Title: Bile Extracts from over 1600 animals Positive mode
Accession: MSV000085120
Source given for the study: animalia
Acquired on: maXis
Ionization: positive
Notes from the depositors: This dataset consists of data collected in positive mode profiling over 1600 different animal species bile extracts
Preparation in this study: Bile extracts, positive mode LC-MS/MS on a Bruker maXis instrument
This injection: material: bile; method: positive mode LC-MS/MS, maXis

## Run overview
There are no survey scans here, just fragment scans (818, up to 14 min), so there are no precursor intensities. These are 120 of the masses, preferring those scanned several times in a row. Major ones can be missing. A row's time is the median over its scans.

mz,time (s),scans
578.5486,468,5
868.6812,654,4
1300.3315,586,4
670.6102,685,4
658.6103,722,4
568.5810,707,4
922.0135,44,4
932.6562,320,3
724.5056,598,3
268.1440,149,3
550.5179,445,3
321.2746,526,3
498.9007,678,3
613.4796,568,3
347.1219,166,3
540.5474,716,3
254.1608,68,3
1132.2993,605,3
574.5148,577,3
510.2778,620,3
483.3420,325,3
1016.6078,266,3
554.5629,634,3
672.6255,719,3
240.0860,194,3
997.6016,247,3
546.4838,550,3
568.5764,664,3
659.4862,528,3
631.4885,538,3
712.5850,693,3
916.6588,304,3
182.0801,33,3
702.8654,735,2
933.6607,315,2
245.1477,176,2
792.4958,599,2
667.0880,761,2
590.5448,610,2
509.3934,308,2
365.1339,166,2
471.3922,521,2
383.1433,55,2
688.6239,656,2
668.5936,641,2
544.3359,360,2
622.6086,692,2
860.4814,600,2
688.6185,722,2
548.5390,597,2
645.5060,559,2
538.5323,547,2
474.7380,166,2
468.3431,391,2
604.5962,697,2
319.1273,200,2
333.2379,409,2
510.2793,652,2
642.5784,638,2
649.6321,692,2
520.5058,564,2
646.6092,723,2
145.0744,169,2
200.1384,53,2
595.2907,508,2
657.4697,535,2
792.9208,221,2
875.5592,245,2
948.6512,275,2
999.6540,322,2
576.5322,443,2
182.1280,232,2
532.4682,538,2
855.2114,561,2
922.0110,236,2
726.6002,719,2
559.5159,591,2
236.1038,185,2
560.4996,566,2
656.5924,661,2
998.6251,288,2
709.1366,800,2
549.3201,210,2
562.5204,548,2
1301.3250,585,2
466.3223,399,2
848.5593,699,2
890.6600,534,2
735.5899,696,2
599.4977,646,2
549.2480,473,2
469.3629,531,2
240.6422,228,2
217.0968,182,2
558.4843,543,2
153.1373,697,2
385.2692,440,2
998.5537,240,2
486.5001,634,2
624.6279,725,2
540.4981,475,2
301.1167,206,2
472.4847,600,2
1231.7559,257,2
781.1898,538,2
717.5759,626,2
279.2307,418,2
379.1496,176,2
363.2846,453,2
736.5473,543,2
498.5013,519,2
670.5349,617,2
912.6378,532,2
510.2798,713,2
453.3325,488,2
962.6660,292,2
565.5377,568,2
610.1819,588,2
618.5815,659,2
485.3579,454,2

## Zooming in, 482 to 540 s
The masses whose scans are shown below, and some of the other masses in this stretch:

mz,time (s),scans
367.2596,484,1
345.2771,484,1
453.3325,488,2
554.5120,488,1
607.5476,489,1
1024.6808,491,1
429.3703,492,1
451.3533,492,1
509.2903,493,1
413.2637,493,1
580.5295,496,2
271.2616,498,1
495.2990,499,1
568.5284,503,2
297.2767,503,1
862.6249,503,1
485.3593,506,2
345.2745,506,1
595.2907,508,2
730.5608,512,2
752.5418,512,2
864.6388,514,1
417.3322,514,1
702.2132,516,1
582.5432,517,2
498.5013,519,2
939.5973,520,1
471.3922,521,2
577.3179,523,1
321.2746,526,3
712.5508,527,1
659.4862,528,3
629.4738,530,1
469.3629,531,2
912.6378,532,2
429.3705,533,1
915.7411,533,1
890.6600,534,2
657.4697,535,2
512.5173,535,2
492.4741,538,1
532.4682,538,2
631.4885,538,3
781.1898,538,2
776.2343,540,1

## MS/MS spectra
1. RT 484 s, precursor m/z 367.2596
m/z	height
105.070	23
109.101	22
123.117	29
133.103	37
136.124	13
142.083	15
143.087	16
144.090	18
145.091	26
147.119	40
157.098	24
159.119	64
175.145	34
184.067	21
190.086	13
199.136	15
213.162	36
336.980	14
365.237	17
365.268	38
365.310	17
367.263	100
Composition C23H36NaO2+; not identified further. This ion alone may not settle the call.

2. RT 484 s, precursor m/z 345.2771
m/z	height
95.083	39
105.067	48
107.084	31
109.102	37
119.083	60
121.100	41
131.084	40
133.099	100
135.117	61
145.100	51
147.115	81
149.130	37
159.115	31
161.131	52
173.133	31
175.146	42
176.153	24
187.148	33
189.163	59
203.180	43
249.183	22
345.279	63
Composition C23H37O2+; not identified further. Confidence 0.96.
Peak assignments: 345.279: C23H37O2+ (precursor); 249.183: C16H25O2+ loss of C7H12; 203.180: C15H23+ loss of C8H14O2; 189.163: C14H21+ loss of C9H16O2; 187.148: C14H19+ loss of C9H18O2; 175.146: C13H19+ loss of C10H18O2; 173.133: C13H17+ loss of C10H20O2; 161.131: C12H17+ loss of C11H20O2; 159.115: C12H15+ loss of C11H22O2; 147.115: C11H15+ loss of C12H22O2; 145.100: C11H13+; 135.117: C10H15+; 131.084: C10H11+; 121.100: C9H13+; 109.102: C8H13+; 107.084: C8H11+

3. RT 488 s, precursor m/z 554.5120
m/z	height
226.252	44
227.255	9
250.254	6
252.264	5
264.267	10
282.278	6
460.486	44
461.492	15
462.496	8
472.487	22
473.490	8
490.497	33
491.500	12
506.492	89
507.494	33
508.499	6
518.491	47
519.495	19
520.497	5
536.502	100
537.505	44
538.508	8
Likely formula C34H67NO4 ([M+H]+, ion C34H68NO4+). Confidence 0.99.
Peak assignments: 536.502: C34H66NO3+ loss of H2O; 518.491: C34H64NO2+ loss of 2 H2O; 506.492: C33H64NO2+ loss of CH4O2; 490.497: C33H64NO+ loss of CH2O2 + H2O; 472.487: C33H62N+; 460.486: C32H62N+ loss of C2H6O4; 282.278: C18H36NO+; 264.267: C18H34N+; 250.254: C17H32N+; 226.252: C15H32N+

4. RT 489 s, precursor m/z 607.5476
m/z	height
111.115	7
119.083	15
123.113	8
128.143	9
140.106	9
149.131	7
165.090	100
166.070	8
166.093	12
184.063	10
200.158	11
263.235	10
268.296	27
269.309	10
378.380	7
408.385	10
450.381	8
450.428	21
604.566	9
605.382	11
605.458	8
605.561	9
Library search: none. No formula scored well. Fragments with one fitting formula: 128.143 C8H18N+.

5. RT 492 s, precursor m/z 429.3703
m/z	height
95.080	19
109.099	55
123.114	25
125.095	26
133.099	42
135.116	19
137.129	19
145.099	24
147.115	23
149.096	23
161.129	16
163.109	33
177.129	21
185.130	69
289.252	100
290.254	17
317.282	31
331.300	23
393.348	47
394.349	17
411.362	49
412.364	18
Likely formula C29H48O2 ([M+H]+, ion C29H49O2+). Confidence 0.82. Likely class: Steroids and steroid derivatives.
Candidates for C29H48O2 [M+H]+, with the chance of each: CC(C)CCCC(C)C1CCC2C3C(=O)C=C4C(C)(C)C(O)CCC4(C)C3CCC12C, p=0.05; CC(C)CCCC(C)C1CCC2(C)C3=C(CCC12C)C1(C)CCC(O)C(C)C1CC3=O, p=0.04; CC(C)CCCC(C)C1C(=O)CC2C3CC=C4C(C)(C)C(O)CCC4(C)C3CCC21C, p=0.04; CC(C)CCCC(C)C1CCC2C3CC=C4C(C)(C)C(O)CCC4(C)C3C(=O)CC12C, p=0.04; other, p=0.83
Peak assignments: 411.362: C29H47O+ loss of H2O; 393.348: C29H45+ loss of 2 H2O; 331.300: C23H39O+ loss of C6H10O; 317.282: C22H37O+ loss of C7H12O; 289.252: C20H33O+ loss of C9H16O; 163.109: C11H15O+; 149.096: C10H13O+; 147.115: C11H15+; 135.116: C10H15+; 125.095: C8H13O+; 109.099: C8H13+

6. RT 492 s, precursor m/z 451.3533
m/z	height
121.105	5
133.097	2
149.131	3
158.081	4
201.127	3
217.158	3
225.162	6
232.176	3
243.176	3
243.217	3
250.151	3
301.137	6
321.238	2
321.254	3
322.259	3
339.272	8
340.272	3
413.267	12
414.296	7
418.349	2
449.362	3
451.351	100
Appears at about the same time as scan 5, and the two masses fit one molecule, C29H48O2, as [M+H]+ there and [M+Na]+ here. That would make the ion C29H48NaO2+.

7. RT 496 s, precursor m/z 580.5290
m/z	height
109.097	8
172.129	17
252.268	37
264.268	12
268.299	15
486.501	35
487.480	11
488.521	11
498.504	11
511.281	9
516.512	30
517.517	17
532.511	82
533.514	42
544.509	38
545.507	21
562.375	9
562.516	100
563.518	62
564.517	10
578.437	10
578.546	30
Probably Cer 36:2;O3, C36H69NO4, as [M+H]+. Confidence 0.89.
Peak assignments: 562.516: C36H68NO3+ loss of H2O; 544.509: C36H66NO2+ loss of 2 H2O; 516.512: C35H66NO+ loss of CH2O2 + H2O; 498.504: C35H64N+; 486.501: C34H64N+ loss of C2H6O4; 268.299: C18H38N+; 264.268: C18H34N+; 252.268: C17H34N+

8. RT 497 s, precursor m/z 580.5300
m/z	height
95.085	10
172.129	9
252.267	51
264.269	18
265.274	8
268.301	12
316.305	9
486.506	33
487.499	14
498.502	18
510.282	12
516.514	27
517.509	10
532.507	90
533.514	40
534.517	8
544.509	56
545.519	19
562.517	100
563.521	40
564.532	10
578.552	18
Probably Cer 36:2;O3, C36H69NO4, as [M+H]+. Confidence 0.90.
Peak assignments: 562.517: C36H68NO3+ loss of H2O; 544.509: C36H66NO2+ loss of 2 H2O; 532.507: C35H66NO2+ loss of CH4O2; 516.514: C35H66NO+ loss of CH2O2 + H2O; 498.502: C35H64N+; 268.301: C18H38N+; 264.269: C18H34N+; 252.267: C17H34N+; 95.085: C7H11+

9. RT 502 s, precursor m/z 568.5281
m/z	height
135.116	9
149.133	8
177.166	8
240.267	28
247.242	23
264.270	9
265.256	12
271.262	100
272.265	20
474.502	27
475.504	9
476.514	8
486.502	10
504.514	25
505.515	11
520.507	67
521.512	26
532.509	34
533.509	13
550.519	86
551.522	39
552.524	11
Likely formula C35H69NO4 ([M+H]+, ion C35H70NO4+). Confidence 0.97.
Peak assignments: 550.519: C35H68NO3+ loss of H2O; 532.509: C35H66NO2+ loss of 2 H2O; 520.507: C34H66NO2+ loss of CH4O2; 504.514: C34H66NO+ loss of CH2O2 + H2O; 486.502: C34H64N+; 476.514: C33H66N+ loss of C2H4O4; 474.502: C33H64N+ loss of C2H6O4; 271.262: C17H35O2+; 247.242: C18H31+; 240.267: C16H34N+; 149.133: C11H17+; 135.116: C10H15+

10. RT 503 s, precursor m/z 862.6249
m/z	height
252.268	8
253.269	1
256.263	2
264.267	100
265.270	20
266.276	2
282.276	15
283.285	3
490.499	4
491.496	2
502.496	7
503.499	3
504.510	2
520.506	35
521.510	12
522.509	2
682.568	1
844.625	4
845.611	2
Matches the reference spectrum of Hex2Cer 18:1;O2/16:0: C46H87NO13, ion [M+H]+.
Peak assignments: 520.506: C34H66NO2+; 502.496: C34H64NO+; 490.499: C33H64NO+; 282.276: C18H36NO+; 264.267: C18H34N+; 256.263: C16H34NO+; 252.268: C17H34N+

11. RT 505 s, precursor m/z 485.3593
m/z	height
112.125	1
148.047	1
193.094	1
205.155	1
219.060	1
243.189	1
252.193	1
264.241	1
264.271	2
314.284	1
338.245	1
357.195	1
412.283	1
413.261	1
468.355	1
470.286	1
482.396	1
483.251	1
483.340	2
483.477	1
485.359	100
Best ion formula, uncertain: C31H49O4+. A better scan would help confirm this.

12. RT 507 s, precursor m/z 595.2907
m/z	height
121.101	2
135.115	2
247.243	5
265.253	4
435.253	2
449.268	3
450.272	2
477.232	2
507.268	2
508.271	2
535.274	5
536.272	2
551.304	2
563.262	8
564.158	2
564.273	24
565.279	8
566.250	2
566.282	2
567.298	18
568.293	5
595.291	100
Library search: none. No formula scored well. Precursor loses CO to 567.298, CH4O to 563.262. Fragments with one fitting formula: 121.101 C9H13+.

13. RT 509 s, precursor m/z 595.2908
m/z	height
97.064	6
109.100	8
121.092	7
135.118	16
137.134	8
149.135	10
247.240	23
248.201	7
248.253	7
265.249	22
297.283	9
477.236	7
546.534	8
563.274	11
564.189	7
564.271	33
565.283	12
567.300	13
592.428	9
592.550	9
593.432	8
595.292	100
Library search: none. No formula scored well. Precursor loses CH2O to 565.283.

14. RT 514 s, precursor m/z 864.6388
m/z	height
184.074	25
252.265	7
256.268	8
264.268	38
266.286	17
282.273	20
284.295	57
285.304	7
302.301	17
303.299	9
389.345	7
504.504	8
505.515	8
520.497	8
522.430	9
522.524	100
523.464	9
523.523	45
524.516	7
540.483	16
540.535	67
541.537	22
A weak lead: Hex2Cer 34:0;O2, C46H89NO13, [M+H]+. Confidence 0.58.
Peak assignments: 540.535: C34H70NO3+; 522.524: C34H68NO2+; 522.430: C28H60NO7+; 284.295: C18H38NO+; 264.268: C18H34N+; 252.265: C17H34N+

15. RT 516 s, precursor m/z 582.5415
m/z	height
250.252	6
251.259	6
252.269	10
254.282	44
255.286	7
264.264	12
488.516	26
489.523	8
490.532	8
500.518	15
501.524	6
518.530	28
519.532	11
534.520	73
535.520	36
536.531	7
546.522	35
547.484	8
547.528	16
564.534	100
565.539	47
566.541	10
Likely formula C36H71NO4 ([M+H]+, ion C36H72NO4+). Confidence 0.97.
Peak assignments: 564.534: C36H70NO3+ loss of H2O; 546.522: C36H68NO2+ loss of 2 H2O; 534.520: C35H68NO2+ loss of CH4O2; 518.530: C35H68NO+ loss of CH2O2 + H2O; 500.518: C35H66N+; 490.532: C34H68N+ loss of C2H4O4; 488.516: C34H66N+ loss of C2H6O4; 254.282: C17H36N+; 252.269: C17H34N+; 250.252: C17H32N+

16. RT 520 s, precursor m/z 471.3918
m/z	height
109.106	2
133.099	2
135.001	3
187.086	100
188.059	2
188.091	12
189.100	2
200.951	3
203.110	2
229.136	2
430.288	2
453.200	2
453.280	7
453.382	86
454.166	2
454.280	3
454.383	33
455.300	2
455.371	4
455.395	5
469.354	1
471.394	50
Likely formula C30H50N2O2 ([M+H]+, ion C30H51N2O2+). Confidence 0.78.
Peak assignments: 471.394: C30H51N2O2+ (precursor); 453.382: C30H49N2O+ loss of H2O; 187.086: C11H11N2O+

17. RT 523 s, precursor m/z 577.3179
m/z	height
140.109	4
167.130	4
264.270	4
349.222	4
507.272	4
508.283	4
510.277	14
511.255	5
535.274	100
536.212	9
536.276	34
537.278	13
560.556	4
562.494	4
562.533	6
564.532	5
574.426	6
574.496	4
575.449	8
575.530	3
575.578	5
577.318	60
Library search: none. Candidate ion formulas, none certain: C28H49O12+ 0.15.

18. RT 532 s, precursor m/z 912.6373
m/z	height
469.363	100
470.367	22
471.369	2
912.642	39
Lipid Hex2Cer 36:1;O2 (C48H91NO13, [M+Na]+); chains and positions are not fixed. This ion alone may not settle the call. Confidence 0.92.

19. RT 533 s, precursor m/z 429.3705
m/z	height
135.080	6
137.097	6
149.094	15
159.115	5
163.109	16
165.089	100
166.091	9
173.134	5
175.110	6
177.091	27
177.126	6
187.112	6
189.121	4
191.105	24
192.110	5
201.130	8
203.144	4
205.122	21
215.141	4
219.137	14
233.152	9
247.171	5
Composition C29H49O2+; not identified further. Confidence 0.99.
Candidates, with the chance of each: Cc1c(C)c2c(c(C)c1O)C=CC(C)(CCCC(C)CCCC(C)CCCC(C)C)O2 as [M+H]+, p=0.12; Tocopherylquinone, CC1=C(C)C(=O)C(CCC(C)(O)CCCC(C)CCCC(C)CCCC(C)C)=C(C)C1=O as [M+H-H2O]+, p=0.09; Cc1c(C)c2c(c(C)c1O)CCC(C)(CCCC(C)CCCC(C)CCCC(C)(C)O)O2 as [M+H-H2O]+, p=0.04; 13-hydroxy-alpha-tocopherol, Cc1c(C)c2c(c(C)c1O)CCC(C)(CCCC(C)CCCC(C)CCCC(C)CO)O2 as [M+H-H2O]+, p=0.03; other, p=0.72
Peak assignments: 233.152: C15H21O2+ loss of C14H28; 219.137: C14H19O2+; 205.122: C13H17O2+; 191.105: C12H15O2+; 187.112: C13H15O+; 177.126: C12H17O+; 177.091: C11H13O2+; 175.110: C12H15O+; 165.089: C10H13O2+; 159.115: C12H15+; 149.094: C10H13O+; 137.097: C9H13O+; 135.080: C9H11O+

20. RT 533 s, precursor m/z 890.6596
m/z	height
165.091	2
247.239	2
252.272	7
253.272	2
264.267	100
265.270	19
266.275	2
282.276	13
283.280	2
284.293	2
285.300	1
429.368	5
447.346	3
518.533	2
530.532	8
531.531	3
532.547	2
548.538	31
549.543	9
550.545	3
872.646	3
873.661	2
Appears at about the same time as scan 18, and the two masses fit one molecule, C48H91NO13, as [M+Na]+ there and [M+H]+ here. The ion is then C48H92NO13+.
Peak assignments: 548.538: C36H70NO2+; 429.368: C29H49O2+; 282.276: C18H36NO+; 264.267: C18H34N+

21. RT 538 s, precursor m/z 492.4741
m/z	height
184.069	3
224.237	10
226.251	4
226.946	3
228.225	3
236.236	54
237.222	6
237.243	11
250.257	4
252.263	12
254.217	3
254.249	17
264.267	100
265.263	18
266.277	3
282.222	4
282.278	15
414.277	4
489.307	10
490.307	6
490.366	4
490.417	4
ceramide; Cer 32:1;O2; C32H63NO3; [M+H-H2O]+. Only the total of carbons and double bonds is known.
Peak assignments: 282.278: C18H36NO+; 264.267: C18H34N+; 254.249: C16H32NO+; 237.222: C16H29O+; 236.236: C16H30N+; 224.237: C15H30N+

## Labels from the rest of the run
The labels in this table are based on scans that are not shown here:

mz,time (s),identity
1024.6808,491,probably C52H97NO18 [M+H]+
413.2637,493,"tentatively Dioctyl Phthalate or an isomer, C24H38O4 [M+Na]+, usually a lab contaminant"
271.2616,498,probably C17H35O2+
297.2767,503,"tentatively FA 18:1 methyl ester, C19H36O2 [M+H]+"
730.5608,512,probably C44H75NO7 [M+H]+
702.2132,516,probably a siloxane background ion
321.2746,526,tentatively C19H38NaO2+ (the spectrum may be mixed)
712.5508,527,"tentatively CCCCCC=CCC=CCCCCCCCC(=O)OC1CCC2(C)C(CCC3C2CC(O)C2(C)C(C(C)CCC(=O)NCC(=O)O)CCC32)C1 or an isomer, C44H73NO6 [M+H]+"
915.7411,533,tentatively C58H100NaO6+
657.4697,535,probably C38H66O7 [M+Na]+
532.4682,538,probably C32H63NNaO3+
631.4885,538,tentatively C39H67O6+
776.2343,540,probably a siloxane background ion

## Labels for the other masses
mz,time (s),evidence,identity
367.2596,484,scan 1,probably C23H36NaO2+
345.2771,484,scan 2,C23H37O2+
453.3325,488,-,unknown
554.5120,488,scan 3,probably C34H67NO4 [M+H]+
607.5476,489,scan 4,unknown
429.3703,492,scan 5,probably C29H48O2 [M+H]+
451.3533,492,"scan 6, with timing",probably [M+Na]+ of the molecule that gives 429.3703 (C29H48O2)
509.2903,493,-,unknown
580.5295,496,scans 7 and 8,"likely Cer 36:2;O3, C36H69NO4 [M+H]+"
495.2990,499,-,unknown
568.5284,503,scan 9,probably C35H69NO4 [M+H]+
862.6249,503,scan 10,"putatively Hex2Cer 18:1;O2/16:0, C46H87NO13 [M+H]+"
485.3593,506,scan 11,tentatively C31H49O4+
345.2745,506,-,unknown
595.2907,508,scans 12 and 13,unknown
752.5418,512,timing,probably [M+Na]+ of the molecule that gives 730.5608 (C44H75NO7)
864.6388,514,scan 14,"tentatively Hex2Cer 34:0;O2, C46H89NO13 [M+H]+"
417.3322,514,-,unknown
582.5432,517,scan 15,probably C36H71NO4 [M+H]+
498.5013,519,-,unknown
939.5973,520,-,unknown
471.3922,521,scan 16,probably C30H50N2O2 [M+H]+
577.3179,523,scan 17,unknown
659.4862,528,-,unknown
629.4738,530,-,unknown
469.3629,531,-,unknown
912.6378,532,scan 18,"likely Hex2Cer 36:1;O2, C48H91NO13 [M+Na]+"
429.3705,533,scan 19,C29H49O2+
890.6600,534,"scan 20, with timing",probably [M+H]+ of the molecule that gives 912.6378 (likely Hex2Cer 36:1;O2)
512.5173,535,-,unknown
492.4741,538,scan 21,"Cer 32:1;O2, C32H63NO3 [M+H-H2O]+"
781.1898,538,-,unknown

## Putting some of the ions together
- At 492 s, 2 masses probably come from one molecule, C29H48O2: 429.3703 [M+H]+ and 451.3533 [M+Na]+.
- At 512 s, 2 masses probably come from one molecule, C44H75NO7: 730.5608 [M+H]+ and 752.5418 [M+Na]+.
- At 532 s, 2 masses probably come from one molecule, likely Hex2Cer 36:1;O2 (C48H91NO13): 912.6378 [M+Na]+ and 890.6600 [M+H]+.